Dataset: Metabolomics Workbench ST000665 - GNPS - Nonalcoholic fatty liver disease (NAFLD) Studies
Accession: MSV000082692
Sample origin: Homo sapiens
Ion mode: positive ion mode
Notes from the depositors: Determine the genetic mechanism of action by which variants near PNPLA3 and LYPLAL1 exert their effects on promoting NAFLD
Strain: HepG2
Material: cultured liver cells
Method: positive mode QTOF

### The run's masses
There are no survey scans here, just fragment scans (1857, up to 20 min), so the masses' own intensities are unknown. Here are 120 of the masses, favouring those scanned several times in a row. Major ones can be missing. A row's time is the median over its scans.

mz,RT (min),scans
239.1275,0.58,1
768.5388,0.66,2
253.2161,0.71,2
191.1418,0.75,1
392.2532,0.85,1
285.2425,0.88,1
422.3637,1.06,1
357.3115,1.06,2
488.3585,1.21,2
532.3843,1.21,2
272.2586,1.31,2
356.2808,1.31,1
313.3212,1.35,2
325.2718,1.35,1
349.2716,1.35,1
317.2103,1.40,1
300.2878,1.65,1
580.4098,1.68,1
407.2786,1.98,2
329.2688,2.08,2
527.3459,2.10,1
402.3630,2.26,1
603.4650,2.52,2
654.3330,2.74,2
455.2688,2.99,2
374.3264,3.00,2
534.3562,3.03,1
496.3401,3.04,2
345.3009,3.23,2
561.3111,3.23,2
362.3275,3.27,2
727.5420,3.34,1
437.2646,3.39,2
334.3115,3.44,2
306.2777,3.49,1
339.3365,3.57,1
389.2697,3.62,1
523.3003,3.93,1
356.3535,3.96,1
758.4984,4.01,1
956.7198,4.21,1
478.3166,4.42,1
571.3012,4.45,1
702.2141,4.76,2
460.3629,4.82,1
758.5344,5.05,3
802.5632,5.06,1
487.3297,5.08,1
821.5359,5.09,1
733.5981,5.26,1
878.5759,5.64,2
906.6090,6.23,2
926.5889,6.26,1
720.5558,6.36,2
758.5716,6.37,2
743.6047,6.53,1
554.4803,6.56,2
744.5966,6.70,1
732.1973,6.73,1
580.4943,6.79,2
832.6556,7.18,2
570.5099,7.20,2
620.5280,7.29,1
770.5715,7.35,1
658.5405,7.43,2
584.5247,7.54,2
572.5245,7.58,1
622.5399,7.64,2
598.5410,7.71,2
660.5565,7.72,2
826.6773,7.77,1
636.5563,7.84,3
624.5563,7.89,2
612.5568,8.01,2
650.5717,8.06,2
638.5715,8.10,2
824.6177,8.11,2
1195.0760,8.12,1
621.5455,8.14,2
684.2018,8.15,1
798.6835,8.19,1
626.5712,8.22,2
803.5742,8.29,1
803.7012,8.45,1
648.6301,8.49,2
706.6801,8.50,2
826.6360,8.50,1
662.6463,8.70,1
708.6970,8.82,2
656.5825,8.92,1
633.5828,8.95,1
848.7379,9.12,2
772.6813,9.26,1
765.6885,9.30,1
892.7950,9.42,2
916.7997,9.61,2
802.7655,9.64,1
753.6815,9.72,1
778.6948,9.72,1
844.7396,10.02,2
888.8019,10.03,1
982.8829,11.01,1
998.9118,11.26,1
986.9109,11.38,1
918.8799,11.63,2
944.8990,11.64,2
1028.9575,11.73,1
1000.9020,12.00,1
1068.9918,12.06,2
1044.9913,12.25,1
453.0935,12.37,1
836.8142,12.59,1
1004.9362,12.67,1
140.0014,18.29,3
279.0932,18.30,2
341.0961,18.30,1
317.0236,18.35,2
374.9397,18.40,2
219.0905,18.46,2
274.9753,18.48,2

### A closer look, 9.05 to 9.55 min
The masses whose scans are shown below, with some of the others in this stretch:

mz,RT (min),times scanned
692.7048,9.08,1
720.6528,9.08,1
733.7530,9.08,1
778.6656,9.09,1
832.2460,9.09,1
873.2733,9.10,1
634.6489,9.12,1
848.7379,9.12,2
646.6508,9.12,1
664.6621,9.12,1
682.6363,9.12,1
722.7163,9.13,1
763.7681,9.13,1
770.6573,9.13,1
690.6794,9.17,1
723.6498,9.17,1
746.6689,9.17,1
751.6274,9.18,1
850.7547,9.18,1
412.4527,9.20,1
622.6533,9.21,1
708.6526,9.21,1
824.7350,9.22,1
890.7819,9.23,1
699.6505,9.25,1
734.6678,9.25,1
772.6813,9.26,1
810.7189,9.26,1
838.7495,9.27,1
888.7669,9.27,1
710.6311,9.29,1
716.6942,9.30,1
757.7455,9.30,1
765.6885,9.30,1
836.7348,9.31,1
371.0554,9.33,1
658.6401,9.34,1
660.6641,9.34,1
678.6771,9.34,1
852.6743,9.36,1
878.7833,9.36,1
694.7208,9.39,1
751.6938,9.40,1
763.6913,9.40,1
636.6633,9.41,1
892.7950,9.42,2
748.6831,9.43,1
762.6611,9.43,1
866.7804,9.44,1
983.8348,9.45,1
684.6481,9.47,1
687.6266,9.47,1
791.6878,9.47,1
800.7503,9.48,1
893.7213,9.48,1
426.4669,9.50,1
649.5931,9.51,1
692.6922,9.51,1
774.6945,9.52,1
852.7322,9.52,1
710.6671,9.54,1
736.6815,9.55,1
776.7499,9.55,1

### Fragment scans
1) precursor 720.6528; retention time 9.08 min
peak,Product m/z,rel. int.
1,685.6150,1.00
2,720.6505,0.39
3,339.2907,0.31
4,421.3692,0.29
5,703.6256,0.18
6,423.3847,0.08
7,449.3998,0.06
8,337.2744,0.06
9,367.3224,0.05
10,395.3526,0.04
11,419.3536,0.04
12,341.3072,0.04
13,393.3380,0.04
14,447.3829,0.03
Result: Level 3: DG 18:1_24:2 | C45H82O5 | [M+NH4]+.
Annotated peaks:
- 720.6505 = C45H86NO5+ precursor
- 703.6256 = C45H83O5+ loss of NH3
- 685.6150 = C45H81O4+ loss of H2O + NH3
- 449.3998 = C29H53O3+
- 423.3847 = C27H51O3+
- 421.3692 = C27H49O3+
- 419.3536 = C27H47O3+
- 395.3526 = C25H47O3+
- 367.3224 = C23H43O3+
- 341.3072 = C21H41O3+
- 339.2907 = C21H39O3+
- 337.2744 = C21H37O3+

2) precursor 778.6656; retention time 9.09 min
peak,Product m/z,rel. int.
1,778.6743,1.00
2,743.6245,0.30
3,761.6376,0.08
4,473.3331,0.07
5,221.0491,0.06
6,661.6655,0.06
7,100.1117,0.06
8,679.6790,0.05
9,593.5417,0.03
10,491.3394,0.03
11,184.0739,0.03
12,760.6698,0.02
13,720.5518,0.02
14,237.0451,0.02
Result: Losses from the precursor: NH3 to 761.6376. Small ions: 100.1117 C6H14N+.

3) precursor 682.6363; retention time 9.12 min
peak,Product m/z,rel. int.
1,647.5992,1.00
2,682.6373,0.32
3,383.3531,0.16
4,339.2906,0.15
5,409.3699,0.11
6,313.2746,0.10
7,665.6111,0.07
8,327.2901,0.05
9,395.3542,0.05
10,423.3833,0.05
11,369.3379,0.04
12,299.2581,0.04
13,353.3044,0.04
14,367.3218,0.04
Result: Best ion formula, uncertain: C42H84NO5+.
Annotated peaks:
- 682.6373 = C42H84NO5+ precursor
- 665.6111 = C42H81O5+ loss of NH3
- 647.5992 = C42H79O4+ loss of H2O + NH3
- 423.3833 = C27H51O3+
- 409.3699 = C26H49O3+
- 395.3542 = C25H47O3+
- 383.3531 = C24H47O3+
- 369.3379 = C23H45O3+
- 339.2906 = C21H39O3+
- 327.2901 = C20H39O3+
- 313.2746 = C19H37O3+
- 299.2581 = C18H35O3+

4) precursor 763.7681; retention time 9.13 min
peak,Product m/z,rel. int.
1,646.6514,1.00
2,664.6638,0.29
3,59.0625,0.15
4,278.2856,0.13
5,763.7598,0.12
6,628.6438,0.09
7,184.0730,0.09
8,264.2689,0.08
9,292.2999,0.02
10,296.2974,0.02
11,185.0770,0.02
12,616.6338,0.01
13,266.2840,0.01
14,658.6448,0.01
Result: Ion C49H99N2O3+, likely [M+NH4]+ of C49H95NO3; structure open. Confidence 0.74.
Annotated peaks:
- 763.7598 = C49H99N2O3+ precursor
- 664.6638 = C43H86NO3+ loss of C6H13N
- 646.6514 = C43H84NO2+ loss of C6H15NO
- 278.2856 = C19H36N+
- 264.2689 = C18H34N+

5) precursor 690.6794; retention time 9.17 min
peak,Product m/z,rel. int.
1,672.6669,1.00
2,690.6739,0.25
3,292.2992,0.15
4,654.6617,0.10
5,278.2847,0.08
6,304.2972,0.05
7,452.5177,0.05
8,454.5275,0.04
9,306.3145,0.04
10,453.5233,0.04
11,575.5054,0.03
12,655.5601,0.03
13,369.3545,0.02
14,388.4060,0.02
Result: Ion C45H88NO3+, likely [M+H]+ of C45H87NO3; structure open. Confidence 0.96. Class: Sphingolipids.
Annotated peaks:
- 690.6739 = C45H88NO3+ precursor
- 672.6669 = C45H86NO2+ loss of H2O
- 654.6617 = C45H84NO+ loss of 2 H2O
- 452.5177 = C31H66N+
- 306.3145 = C21H40N+
- 292.2992 = C20H38N+
- 278.2847 = C19H36N+

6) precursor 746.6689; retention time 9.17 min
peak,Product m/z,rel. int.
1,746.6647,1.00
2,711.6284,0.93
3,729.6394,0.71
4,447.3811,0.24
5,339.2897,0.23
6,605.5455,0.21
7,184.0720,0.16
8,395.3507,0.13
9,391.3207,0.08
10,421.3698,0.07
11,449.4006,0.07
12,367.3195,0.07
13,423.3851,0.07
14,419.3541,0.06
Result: diacylglycerol; DG 44:4; C47H84O5; [M+NH4]+.
Annotated peaks:
- 746.6647 = C47H88NO5+ precursor
- 729.6394 = C47H85O5+ loss of NH3
- 711.6284 = C47H83O4+ loss of H2O + NH3
- 449.4006 = C29H53O3+
- 447.3811 = C29H51O3+
- 423.3851 = C27H51O3+
- 421.3698 = C27H49O3+
- 419.3541 = C27H47O3+
- 395.3507 = C25H47O3+
- 391.3207 = C25H43O3+
- 367.3195 = C23H43O3+
- 339.2897 = C21H39O3+

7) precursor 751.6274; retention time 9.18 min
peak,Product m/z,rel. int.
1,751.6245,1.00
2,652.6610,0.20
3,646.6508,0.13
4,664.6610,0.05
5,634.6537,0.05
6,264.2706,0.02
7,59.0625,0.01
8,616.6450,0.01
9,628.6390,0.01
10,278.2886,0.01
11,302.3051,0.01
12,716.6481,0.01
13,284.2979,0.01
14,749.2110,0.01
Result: Appears at about the same time as scan 6, and the two masses fit one molecule, C47H84O5, as [M+NH4]+ there and [M+Na]+ here. That would make the ion C47H84NaO5+.

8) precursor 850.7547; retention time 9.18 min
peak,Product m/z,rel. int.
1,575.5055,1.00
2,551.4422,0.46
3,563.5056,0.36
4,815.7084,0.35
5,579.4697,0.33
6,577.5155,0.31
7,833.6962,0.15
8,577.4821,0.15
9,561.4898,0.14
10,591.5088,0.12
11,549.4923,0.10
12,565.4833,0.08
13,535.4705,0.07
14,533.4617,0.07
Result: Best ion formula, uncertain: C52H100NO7+.
Annotated peaks:
- 815.7084 = C52H95O6+ loss of H2O + NH3
- 577.4821 = C36H65O5+
- 575.5055 = C37H67O4+
- 565.4833 = C35H65O5+
- 563.5056 = C36H67O4+
- 561.4898 = C36H65O4+
- 549.4923 = C35H65O4+
- 535.4705 = C34H63O4+
- 533.4617 = C34H61O4+

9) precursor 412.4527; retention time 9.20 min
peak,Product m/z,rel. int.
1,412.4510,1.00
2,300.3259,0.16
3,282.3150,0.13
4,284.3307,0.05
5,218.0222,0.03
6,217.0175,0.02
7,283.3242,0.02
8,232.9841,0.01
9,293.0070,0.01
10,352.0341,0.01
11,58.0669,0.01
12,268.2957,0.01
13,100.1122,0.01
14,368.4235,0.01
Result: Ion C27H58NO+, likely [M]+ of C27H58NO; structure open. Confidence 0.84. Class: Organonitrogen compounds.
Annotated peaks:
- 412.4510 = C27H58NO+ precursor
- 300.3259 = C19H42NO+ loss of C8H16
- 284.3307 = C19H42N+ loss of C8H16O
- 282.3150 = C19H40N+ loss of C8H18O

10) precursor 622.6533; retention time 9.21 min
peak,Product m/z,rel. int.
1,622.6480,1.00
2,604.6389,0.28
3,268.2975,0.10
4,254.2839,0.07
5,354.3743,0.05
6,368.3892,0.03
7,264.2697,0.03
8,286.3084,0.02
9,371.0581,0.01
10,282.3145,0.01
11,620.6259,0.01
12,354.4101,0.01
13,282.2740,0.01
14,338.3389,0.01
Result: Ion C41H84NO2+, likely [M+H]+ of C41H83NO2; structure open. Confidence 0.91.
Annotated peaks:
- 622.6480 = C41H84NO2+ precursor
- 604.6389 = C41H82NO+ loss of H2O
- 368.3892 = C24H50NO+
- 354.3743 = C23H48NO+
- 264.2697 = C18H34N+
- 254.2839 = C17H36N+
Ranked candidates for C41H83NO2 [M+H]+:
- CCCCCCCCCCCCCCCCCCCCCCC(=O)NC(C)C(O)CCCCCCCCCCCCCCC (in silico), p=0.14
- none of these, p=0.86

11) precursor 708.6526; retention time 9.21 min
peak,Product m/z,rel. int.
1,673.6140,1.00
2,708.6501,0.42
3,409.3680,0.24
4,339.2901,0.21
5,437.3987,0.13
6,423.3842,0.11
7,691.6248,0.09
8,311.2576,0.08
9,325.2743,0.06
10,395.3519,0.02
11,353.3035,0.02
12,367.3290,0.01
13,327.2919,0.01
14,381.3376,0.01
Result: Fragments are those of a diacylglycerol. Mass fits DG 41:2, C44H82O5, as [M+NH4]+.
Annotated peaks:
- 708.6501 = C44H86NO5+ precursor
- 691.6248 = C44H83O5+ loss of NH3
- 673.6140 = C44H81O4+ loss of H2O + NH3
- 437.3987 = C28H53O3+
- 423.3842 = C27H51O3+
- 409.3680 = C26H49O3+
- 339.2901 = C21H39O3+
- 325.2743 = C20H37O3+
- 311.2576 = C19H35O3+

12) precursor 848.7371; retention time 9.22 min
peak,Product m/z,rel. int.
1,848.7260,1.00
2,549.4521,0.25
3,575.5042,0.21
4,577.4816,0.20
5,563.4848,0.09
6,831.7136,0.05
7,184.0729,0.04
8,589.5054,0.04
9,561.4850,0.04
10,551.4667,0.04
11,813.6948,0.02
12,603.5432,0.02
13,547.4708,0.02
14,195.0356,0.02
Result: Best ion formula, uncertain: C52H98NO7+.
Annotated peaks:
- 848.7260 = C52H98NO7+ precursor
- 831.7136 = C52H95O7+ loss of NH3
- 813.6948 = C52H93O6+ loss of H2O + NH3
- 589.5054 = C34H69O7+
- 577.4816 = C36H65O5+
- 575.5042 = C37H67O4+
- 561.4850 = C36H65O4+
- 551.4667 = C34H63O5+
- 549.4521 = C34H61O5+
- 547.4708 = C35H63O4+

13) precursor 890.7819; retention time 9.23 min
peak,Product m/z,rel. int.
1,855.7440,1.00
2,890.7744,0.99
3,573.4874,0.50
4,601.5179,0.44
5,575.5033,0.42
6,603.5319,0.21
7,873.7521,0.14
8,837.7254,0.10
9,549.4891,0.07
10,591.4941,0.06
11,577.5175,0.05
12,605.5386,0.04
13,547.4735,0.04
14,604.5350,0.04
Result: Losses from the precursor: NH3 to 873.7521, H2O + NH3 to 855.7440.

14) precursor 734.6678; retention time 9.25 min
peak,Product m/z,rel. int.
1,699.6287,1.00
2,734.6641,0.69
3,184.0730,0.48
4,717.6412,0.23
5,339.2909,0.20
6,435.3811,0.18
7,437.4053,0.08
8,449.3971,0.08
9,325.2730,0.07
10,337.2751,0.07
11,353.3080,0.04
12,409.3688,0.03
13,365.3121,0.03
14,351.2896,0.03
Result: Losses from the precursor: NH3 to 717.6412, H2O + NH3 to 699.6287.

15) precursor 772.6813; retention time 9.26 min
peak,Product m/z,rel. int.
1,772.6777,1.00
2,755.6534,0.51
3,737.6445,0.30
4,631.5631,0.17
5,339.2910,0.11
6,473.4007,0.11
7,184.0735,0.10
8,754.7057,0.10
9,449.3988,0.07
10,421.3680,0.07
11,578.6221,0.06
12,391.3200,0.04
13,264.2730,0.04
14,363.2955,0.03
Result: Ion C49H90NO5+, likely [M+NH4]+ of C49H86O5; structure open. Confidence 0.93. Class: Glycerolipids.
Annotated peaks:
- 772.6777 = C49H90NO5+ precursor
- 755.6534 = C49H87O5+ loss of NH3
- 737.6445 = C49H85O4+ loss of H2O + NH3
- 631.5631 = C41H75O4+ loss of C8H15NO
- 578.6221 = C39H80NO+ loss of C10H10O4
- 473.4007 = C31H53O3+
- 449.3988 = C29H53O3+
- 421.3680 = C27H49O3+
- 391.3200 = C25H43O3+
- 339.2910 = C21H39O3+

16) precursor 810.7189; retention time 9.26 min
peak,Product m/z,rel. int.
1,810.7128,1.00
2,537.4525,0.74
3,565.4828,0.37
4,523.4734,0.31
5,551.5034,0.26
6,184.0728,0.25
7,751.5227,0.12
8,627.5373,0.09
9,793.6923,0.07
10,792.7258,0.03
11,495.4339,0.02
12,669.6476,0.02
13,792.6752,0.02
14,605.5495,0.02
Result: Level 4: C49H92O7 | [M+NH4]+.
Annotated peaks:
- 810.7128 = C49H96NO7+ precursor
- 793.6923 = C49H93O7+ loss of NH3
- 565.4828 = C35H65O5+
- 551.5034 = C35H67O4+
- 537.4525 = C33H61O5+
- 523.4734 = C33H63O4+

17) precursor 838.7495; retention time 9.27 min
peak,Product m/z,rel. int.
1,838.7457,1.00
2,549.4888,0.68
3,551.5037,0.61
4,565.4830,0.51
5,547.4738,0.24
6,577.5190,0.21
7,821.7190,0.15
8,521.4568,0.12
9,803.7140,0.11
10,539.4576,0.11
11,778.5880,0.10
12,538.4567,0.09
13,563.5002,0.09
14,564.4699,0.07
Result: Ion C51H100NO7+, likely [M+NH4]+ of C51H96O7; structure open. Confidence 0.89. Class: Glycerolipids.
Annotated peaks:
- 838.7457 = C51H100NO7+ precursor
- 821.7190 = C51H97O7+ loss of NH3
- 803.7140 = C51H95O6+ loss of H2O + NH3
- 577.5190 = C37H69O4+
- 565.4830 = C35H65O5+
- 563.5002 = C36H67O4+
- 551.5037 = C35H67O4+
- 549.4888 = C35H65O4+
- 521.4568 = C33H61O4+

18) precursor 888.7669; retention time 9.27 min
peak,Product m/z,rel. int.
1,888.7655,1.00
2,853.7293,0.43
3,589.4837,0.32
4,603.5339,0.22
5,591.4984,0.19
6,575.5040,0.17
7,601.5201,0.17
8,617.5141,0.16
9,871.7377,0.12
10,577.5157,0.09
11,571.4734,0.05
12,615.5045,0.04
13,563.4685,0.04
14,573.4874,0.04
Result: Ion C55H102NO7+, likely [M+NH4]+ of C55H98O7; structure open. Confidence 0.98. Class: Glycerolipids.
Annotated peaks:
- 888.7655 = C55H102NO7+ precursor
- 871.7377 = C55H99O7+ loss of NH3
- 853.7293 = C55H97O6+ loss of H2O + NH3
- 617.5141 = C39H69O5+
- 615.5045 = C39H67O5+
- 603.5339 = C39H71O4+
- 601.5201 = C39H69O4+
- 591.4984 = C37H67O5+
- 589.4837 = C37H65O5+
- 577.5157 = C37H69O4+
- 575.5040 = C37H67O4+
- 573.4874 = C37H65O4+
- 571.4734 = C37H63O4+
- 563.4685 = C35H63O5+

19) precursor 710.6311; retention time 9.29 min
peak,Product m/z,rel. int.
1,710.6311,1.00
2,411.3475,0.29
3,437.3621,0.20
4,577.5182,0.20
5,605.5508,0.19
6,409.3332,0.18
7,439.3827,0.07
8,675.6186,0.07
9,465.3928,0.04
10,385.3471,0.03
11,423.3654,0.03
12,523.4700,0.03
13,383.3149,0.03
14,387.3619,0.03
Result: Composition C43H84NO6+; not identified further. Confidence 1.00. Class: Glycerolipids.
Annotated peaks:
- 710.6311 = C43H84NO6+ precursor
- 605.5508 = C39H73O4+ loss of C4H11NO2
- 577.5182 = C37H69O4+ loss of C6H15NO2
- 523.4700 = C33H63O4+ loss of C10H21NO2
- 465.3928 = C29H53O4+
- 439.3827 = C27H51O4+
- 437.3621 = C27H49O4+
- 411.3475 = C25H47O4+
- 409.3332 = C25H45O4+
- 387.3619 = C27H47O+
- 385.3471 = C27H45O+
- 383.3149 = C23H43O4+

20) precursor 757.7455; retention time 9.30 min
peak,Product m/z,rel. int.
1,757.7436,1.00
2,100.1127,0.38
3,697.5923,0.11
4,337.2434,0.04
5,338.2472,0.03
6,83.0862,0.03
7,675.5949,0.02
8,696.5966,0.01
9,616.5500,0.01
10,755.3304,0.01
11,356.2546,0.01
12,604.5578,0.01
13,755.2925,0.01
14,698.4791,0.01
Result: Small ions: 100.1127 C6H14N+, 83.0862 C6H11+.

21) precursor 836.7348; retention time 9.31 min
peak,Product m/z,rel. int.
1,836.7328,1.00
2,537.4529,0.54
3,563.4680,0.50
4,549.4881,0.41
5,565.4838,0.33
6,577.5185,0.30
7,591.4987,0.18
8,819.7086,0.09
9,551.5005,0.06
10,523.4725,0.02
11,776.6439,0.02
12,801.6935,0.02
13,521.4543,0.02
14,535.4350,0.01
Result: Ion C51H98NO7+, likely [M+NH4]+ of C51H94O7; structure open. Confidence 0.98. Class: Glycerolipids.
Annotated peaks:
- 836.7328 = C51H98NO7+ precursor
- 819.7086 = C51H95O7+ loss of NH3
- 591.4987 = C37H67O5+
- 577.5185 = C37H69O4+
- 565.4838 = C35H65O5+
- 563.4680 = C35H63O5+
- 551.5005 = C35H67O4+
- 549.4881 = C35H65O4+
- 537.4529 = C33H61O5+
- 523.4725 = C33H63O4+

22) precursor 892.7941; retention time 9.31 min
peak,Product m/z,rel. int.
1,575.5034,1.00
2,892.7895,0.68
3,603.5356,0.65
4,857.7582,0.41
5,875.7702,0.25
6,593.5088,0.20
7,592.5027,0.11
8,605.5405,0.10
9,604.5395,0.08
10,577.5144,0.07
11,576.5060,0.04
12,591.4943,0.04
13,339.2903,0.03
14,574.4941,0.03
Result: Losses from the precursor: NH3 to 875.7702, H2O + NH3 to 857.7582.

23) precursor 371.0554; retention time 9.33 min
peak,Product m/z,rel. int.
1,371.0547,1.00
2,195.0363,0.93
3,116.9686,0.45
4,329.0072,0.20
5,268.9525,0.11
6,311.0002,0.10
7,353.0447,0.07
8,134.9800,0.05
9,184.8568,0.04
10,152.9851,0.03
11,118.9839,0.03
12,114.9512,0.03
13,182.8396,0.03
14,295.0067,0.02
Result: Likely metal adduct ion. Confidence 0.78.

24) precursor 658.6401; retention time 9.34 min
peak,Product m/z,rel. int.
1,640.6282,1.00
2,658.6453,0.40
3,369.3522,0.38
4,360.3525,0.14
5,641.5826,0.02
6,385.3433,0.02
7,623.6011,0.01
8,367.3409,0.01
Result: Losses from the precursor: H2O to 640.6282. Formula candidates: C40H84NO5+, score 0.30.

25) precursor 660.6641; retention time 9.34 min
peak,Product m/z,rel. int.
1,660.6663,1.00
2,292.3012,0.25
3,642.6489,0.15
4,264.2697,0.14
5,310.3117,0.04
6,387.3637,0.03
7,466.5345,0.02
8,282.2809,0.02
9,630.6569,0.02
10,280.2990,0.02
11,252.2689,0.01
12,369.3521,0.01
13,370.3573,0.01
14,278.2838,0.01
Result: Composition C44H86NO2+; not identified further. Confidence 1.00. Class: Sphingolipids.
Annotated peaks:
- 660.6663 = C44H86NO2+ precursor
- 630.6569 = C43H84NO+ loss of CH2O
- 466.5345 = C32H68N+ loss of C12H18O2
- 310.3117 = C20H40NO+
- 292.3012 = C20H38N+
- 282.2809 = C18H36NO+
- 280.2990 = C19H38N+
- 264.2697 = C18H34N+
- 252.2689 = C17H34N+

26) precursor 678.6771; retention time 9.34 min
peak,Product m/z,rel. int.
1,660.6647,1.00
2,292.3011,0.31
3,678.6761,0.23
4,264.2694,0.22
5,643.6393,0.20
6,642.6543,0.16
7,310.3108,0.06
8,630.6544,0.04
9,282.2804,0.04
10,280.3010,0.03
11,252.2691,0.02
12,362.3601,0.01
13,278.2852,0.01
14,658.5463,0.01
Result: Composition C44H88NO3+; not identified further. Confidence 1.00. Class: Sphingolipids.
Annotated peaks:
- 678.6761 = C44H88NO3+ precursor
- 660.6647 = C44H86NO2+ loss of H2O
- 643.6393 = C44H83O2+ loss of H2O + NH3
- 642.6543 = C44H84NO+ loss of 2 H2O
- 630.6544 = C43H84NO+ loss of CH4O2
- 310.3108 = C20H40NO+
- 292.3011 = C20H38N+
- 282.2804 = C18H36NO+
- 264.2694 = C18H34N+

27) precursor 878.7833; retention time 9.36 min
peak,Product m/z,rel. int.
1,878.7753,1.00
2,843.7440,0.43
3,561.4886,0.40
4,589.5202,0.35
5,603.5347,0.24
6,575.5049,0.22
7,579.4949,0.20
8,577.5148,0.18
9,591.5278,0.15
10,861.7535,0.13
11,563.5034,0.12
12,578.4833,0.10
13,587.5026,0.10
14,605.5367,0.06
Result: Best ion formula, uncertain: C54H104NO7+. Confidence 0.60.
Annotated peaks:
- 878.7753 = C54H104NO7+ precursor
- 861.7535 = C54H101O7+ loss of NH3
- 843.7440 = C54H99O6+ loss of H2O + NH3
- 603.5347 = C39H71O4+
- 589.5202 = C38H69O4+
- 578.4833 = C35H64NO5+
- 575.5049 = C37H67O4+
- 563.5034 = C36H67O4+
- 561.4886 = C36H65O4+

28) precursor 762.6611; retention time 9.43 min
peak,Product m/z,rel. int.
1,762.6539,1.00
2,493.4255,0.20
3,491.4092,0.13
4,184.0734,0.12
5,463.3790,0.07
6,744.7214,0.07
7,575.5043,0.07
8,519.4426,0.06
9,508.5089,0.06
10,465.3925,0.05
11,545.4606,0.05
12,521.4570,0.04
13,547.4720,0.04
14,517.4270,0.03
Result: Formula only (level 4): ion C47H88NO6+; adduct uncertain.
Annotated peaks:
- 762.6539 = C47H88NO6+ precursor
- 575.5043 = C37H67O4+ loss of C10H21NO2
- 547.4720 = C35H63O4+
- 545.4606 = C35H61O4+
- 521.4570 = C33H61O4+
- 519.4426 = C33H59O4+
- 517.4270 = C33H57O4+
- 508.5089 = C33H66NO2+
- 493.4255 = C31H57O4+
- 491.4092 = C31H55O4+
- 465.3925 = C29H53O4+
- 463.3790 = C29H51O4+

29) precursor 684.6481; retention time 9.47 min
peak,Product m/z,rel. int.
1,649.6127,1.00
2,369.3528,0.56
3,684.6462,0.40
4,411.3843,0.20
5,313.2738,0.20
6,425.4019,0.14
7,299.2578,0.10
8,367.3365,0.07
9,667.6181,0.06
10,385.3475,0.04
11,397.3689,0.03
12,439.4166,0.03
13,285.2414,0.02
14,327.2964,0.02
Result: Level 3: DG 39:0 | C42H82O5 | [M+NH4]+.
Annotated peaks:
- 684.6462 = C42H86NO5+ precursor
- 649.6127 = C42H81O4+ loss of H2O + NH3
- 425.4019 = C27H53O3+
- 411.3843 = C26H51O3+
- 369.3528 = C27H45+
- 367.3365 = C27H43+
- 313.2738 = C19H37O3+
- 299.2578 = C18H35O3+

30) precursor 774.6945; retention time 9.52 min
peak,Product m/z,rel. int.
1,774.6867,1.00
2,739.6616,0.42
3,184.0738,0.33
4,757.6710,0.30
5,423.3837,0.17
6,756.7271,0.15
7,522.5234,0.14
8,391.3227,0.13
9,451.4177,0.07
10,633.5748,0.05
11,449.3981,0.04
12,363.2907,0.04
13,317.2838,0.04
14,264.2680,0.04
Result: Losses from the precursor: NH3 to 757.6710, H2O + NH3 to 739.6616.

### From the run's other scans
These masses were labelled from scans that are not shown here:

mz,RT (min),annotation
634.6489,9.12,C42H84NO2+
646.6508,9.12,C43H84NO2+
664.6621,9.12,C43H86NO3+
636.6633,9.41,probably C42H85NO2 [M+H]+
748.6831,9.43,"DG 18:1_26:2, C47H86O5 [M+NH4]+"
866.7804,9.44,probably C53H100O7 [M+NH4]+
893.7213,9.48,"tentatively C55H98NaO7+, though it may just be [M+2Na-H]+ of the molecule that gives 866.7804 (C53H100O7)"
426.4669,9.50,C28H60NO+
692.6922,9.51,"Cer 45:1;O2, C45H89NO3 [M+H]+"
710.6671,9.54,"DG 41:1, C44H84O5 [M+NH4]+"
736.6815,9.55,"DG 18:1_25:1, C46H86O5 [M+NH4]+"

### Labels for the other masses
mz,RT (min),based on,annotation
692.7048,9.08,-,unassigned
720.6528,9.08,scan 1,"DG 18:1_24:2, C45H82O5 [M+NH4]+"
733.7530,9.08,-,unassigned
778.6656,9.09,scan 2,unassigned
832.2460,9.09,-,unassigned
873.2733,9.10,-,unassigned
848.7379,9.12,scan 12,tentatively C52H98NO7+
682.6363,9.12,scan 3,tentatively C42H84NO5+
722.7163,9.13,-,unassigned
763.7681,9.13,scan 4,probably C49H95NO3 [M+NH4]+
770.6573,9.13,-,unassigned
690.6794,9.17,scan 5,probably C45H87NO3 [M+H]+
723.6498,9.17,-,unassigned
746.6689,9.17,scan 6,"DG 44:4, C47H84O5 [M+NH4]+"
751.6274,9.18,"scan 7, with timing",probably [M+Na]+ of the molecule that gives 746.6689 (DG 44:4)
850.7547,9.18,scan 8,tentatively C52H100NO7+
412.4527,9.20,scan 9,probably C27H58NO [M]+
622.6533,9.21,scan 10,probably C41H83NO2 [M+H]+
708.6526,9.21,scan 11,"DG 41:2, C44H82O5 [M+NH4]+"
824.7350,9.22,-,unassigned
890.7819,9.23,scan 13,unassigned
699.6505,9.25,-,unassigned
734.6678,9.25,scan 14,unassigned
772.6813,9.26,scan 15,probably C49H86O5 [M+NH4]+
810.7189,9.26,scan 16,probably C49H92O7 [M+NH4]+
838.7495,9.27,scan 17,probably C51H96O7 [M+NH4]+
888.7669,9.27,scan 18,probably C55H98O7 [M+NH4]+
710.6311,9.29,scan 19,C43H84NO6+
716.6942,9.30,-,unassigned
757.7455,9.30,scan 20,unassigned
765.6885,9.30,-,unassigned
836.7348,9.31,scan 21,probably C51H94O7 [M+NH4]+
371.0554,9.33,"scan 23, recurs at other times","probably a metal adduct ion (perhaps background, or a peak's tail)"
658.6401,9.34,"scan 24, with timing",probably [M+Na]+ of the molecule that gives 636.6633 (C42H85NO2)
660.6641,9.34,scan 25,C44H86NO2+
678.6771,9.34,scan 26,C44H88NO3+
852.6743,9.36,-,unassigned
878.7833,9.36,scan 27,tentatively C54H104NO7+
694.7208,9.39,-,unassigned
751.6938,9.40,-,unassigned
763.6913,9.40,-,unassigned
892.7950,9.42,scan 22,unassigned
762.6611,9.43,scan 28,C47H88NO6+
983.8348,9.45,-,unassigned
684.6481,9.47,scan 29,"DG 39:0, C42H82O5 [M+NH4]+"
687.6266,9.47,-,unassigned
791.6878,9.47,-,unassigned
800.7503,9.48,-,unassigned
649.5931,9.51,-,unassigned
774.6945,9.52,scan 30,unassigned
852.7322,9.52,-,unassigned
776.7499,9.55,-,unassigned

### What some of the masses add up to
- At 9.17 min, 2 masses probably come from one molecule, DG 44:4 (C47H84O5): 746.6689 [M+NH4]+ and 751.6274 [M+Na]+.
- At 9.41 min, 2 masses probably come from one molecule, C42H85NO2: 636.6633 [M+H]+ and 658.6401 [M+Na]+.